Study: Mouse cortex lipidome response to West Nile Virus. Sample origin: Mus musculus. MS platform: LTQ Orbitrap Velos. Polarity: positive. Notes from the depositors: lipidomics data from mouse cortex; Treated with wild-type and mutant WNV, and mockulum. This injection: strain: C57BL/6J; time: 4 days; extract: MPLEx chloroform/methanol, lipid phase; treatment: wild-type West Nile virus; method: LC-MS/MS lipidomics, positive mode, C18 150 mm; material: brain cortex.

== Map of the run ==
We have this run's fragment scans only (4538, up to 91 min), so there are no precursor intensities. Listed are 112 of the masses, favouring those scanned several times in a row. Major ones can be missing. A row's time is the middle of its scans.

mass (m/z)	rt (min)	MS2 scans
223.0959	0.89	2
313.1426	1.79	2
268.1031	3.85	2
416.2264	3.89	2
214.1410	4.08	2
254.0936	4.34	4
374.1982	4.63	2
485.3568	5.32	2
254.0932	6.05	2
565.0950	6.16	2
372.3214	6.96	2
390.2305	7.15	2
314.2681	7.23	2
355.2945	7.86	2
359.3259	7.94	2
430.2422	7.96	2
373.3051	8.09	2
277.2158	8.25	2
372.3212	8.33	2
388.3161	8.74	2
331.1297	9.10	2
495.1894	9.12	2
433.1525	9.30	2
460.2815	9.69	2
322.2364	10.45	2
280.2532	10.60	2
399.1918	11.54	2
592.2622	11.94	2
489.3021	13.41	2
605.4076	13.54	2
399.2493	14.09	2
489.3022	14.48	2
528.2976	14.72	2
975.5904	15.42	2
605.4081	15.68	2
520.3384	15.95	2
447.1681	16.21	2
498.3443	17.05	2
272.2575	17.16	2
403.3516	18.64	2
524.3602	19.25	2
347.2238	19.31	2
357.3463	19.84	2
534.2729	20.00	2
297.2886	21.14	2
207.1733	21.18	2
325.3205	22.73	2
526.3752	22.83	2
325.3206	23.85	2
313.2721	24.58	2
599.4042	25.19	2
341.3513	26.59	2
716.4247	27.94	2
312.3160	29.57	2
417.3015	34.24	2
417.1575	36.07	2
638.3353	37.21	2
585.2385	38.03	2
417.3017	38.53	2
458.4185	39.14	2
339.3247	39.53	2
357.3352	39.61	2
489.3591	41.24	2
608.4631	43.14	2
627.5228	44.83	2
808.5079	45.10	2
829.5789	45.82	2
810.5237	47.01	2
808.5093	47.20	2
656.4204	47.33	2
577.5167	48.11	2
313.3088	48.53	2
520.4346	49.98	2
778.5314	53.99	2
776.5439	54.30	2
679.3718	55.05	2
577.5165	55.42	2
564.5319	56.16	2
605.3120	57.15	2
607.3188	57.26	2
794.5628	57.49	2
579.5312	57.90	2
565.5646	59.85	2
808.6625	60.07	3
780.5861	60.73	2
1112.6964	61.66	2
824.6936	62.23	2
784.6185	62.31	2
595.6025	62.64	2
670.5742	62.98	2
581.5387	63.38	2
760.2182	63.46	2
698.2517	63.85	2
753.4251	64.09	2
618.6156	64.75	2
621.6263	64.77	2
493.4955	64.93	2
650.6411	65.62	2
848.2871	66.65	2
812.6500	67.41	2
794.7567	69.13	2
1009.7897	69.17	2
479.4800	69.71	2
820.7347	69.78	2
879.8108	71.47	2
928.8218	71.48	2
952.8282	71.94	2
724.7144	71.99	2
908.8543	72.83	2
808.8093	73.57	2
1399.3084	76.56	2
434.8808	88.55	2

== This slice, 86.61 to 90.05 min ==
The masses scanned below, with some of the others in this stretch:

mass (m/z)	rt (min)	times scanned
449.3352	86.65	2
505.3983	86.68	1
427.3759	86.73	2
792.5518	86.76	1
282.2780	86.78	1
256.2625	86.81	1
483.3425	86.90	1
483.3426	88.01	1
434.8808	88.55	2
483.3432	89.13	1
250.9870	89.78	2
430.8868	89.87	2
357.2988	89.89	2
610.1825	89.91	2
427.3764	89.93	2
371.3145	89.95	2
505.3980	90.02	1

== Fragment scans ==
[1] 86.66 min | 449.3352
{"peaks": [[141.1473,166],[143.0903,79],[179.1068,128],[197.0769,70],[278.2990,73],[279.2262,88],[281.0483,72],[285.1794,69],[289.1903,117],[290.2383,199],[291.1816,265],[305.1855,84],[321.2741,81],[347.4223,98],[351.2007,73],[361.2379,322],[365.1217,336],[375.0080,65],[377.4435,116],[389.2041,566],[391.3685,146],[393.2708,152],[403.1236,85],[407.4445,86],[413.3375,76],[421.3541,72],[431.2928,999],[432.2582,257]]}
Tentative composition C26H45N2O4+. This scan alone may not settle the call.

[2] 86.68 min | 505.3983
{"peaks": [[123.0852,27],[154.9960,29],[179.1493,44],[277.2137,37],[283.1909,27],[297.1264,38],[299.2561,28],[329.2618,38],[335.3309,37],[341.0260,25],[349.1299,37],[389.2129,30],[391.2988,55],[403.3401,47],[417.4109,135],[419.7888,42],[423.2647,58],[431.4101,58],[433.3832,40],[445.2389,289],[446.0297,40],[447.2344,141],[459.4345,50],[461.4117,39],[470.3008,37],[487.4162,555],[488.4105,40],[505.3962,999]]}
Tentative composition C30H53N2O4+. This scan alone may not settle the call.

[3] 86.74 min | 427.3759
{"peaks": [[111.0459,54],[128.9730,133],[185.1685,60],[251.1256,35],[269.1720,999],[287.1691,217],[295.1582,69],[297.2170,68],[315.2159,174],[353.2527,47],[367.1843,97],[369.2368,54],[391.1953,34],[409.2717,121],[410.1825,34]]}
Composition C26H51O4+; not identified further. This scan alone may not settle the call. Much of the strong signal is not assigned to this ion.

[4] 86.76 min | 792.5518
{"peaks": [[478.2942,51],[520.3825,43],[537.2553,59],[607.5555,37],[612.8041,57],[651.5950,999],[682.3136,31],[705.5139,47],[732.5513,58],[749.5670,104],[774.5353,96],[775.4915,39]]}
Tentative composition C45H79NO8P+.
Assigned peaks: m/z 478.2942 C23H45NO7P+ | m/z 651.5950 C44H77NO2+•

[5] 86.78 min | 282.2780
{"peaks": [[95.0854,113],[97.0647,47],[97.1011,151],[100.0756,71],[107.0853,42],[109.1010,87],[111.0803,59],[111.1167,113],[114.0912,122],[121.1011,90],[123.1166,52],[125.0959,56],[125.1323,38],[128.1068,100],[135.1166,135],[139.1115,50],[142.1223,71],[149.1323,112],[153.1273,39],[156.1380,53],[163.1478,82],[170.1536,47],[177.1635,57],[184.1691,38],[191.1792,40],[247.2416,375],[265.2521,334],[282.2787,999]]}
A weak lead: FA 18:1 amide, C18H35NO, [M+H]+.
Assigned peaks: m/z 95.0854 C7H11+ | m/z 97.0647 C6H9O+ | m/z 97.1011 C7H13+ | m/z 100.0756 C5H10NO+ | m/z 107.0853 C8H11+ | m/z 109.1010 C8H13+ | m/z 111.0803 C7H11O+ | m/z 111.1167 C8H15+ | m/z 114.0912 C6H12NO+ | m/z 121.1011 C9H13+ | m/z 123.1166 C9H15+ | m/z 125.0959 C8H13O+ | m/z 125.1323 C9H17+ | m/z 128.1068 C7H14NO+ | m/z 135.1166 C10H15+ | m/z 139.1115 C9H15O+ | m/z 142.1223 C8H16NO+ | m/z 149.1323 C11H17+ | m/z 153.1273 C10H17O+ | m/z 156.1380 C9H18NO+ | m/z 170.1536 C10H20NO+ | m/z 184.1691 C11H22NO+ (C7H14 lost) | m/z 247.2416 C18H31+ (H2O + NH3 lost) | m/z 265.2521 C18H33O+ (NH3 lost) | m/z 282.2787 C18H36NO+ (precursor)

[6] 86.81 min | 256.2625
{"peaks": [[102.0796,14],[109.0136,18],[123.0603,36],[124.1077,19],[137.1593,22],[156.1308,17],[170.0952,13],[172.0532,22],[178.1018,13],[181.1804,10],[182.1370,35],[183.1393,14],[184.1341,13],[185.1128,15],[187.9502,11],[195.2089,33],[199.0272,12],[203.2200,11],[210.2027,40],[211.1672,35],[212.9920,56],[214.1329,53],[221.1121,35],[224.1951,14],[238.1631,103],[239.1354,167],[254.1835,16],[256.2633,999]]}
Tentative composition C16H34NO+.

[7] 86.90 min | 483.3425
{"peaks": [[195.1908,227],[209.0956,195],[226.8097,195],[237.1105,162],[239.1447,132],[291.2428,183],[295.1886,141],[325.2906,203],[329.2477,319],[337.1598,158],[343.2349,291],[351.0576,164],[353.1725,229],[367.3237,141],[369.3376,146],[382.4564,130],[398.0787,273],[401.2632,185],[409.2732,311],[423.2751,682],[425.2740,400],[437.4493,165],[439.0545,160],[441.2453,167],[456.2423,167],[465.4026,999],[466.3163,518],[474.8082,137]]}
Tentative composition C29H48NaO4+. This ion alone may not settle the call.

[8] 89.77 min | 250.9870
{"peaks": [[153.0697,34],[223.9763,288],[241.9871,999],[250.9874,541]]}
Reads as inorganic or metal-containing ion.

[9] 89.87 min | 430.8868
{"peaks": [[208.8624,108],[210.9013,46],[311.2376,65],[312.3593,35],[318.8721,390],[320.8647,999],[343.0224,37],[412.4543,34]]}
Reads as inorganic or metal-containing ion.

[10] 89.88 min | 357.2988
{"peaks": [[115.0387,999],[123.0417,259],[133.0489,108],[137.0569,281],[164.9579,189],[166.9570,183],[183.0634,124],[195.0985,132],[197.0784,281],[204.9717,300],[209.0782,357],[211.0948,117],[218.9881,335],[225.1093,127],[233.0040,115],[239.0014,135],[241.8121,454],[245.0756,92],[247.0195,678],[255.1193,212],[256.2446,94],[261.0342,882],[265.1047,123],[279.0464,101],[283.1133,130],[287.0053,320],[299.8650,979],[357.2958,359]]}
Ion C21H41O4+, likely [M+H]+ of C21H40O4; structure open.

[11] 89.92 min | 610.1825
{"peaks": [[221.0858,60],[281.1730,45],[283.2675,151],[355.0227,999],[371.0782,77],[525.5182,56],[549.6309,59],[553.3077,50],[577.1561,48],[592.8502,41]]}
Reads as siloxane background ion. This scan alone may not settle the call.

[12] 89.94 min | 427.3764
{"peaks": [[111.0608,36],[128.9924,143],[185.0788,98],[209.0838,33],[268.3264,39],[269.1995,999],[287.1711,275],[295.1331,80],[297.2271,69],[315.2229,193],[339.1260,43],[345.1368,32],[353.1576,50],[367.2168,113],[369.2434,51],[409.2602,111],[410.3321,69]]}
Composition C26H51O4+; not identified further. This scan alone may not settle the call. Much of the strong signal is not assigned to this ion.

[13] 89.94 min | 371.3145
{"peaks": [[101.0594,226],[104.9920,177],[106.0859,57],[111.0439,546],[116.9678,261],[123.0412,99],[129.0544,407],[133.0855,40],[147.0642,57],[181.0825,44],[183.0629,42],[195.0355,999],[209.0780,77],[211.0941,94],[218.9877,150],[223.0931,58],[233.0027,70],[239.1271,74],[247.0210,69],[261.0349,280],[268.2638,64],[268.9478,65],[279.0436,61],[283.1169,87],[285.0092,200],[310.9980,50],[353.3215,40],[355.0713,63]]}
Composition C22H43O4+; not identified further.

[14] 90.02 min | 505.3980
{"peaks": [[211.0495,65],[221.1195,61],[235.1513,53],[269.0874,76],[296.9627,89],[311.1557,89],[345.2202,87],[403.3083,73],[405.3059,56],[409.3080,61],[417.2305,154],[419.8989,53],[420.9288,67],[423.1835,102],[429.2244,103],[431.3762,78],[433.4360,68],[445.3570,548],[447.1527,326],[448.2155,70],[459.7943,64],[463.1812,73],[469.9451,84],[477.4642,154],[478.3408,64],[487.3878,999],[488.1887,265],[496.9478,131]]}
Tentative composition C30H53N2O4+.

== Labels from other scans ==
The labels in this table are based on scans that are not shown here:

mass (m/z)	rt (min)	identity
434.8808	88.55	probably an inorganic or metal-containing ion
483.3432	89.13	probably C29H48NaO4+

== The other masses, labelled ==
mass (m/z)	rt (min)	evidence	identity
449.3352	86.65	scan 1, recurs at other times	tentatively C26H45N2O4+ (perhaps background, or a peak's tail)
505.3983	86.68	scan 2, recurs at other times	tentatively C30H53N2O4+ (perhaps background, or a peak's tail)
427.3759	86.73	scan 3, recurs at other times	probably C26H51O4+ (the spectrum may be mixed) (perhaps background, or a peak's tail)
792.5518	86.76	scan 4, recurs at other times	tentatively C45H79NO8P+ (perhaps background, or a peak's tail)
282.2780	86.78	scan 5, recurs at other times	tentatively FA 18:1 amide, C18H35NO [M+H]+, usually a lab contaminant (perhaps background, or a peak's tail)
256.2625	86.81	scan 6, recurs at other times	tentatively C16H34NO+ (perhaps background, or a peak's tail)
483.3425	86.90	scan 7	tentatively C29H48NaO4+
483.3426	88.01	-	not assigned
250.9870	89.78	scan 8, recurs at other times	probably an inorganic or metal-containing ion (perhaps background, or a peak's tail)
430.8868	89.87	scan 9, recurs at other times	probably an inorganic or metal-containing ion (perhaps background, or a peak's tail)
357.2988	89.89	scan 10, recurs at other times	probably C21H40O4 [M+H]+ (perhaps background, or a peak's tail)
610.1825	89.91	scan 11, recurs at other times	probably a siloxane background ion (perhaps background, or a peak's tail)
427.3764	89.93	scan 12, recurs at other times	probably C26H51O4+ (the spectrum may be mixed) (perhaps background, or a peak's tail)
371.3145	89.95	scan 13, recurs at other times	probably C22H43O4+ (perhaps background, or a peak's tail)
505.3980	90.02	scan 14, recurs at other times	tentatively C30H53N2O4+ (perhaps background, or a peak's tail)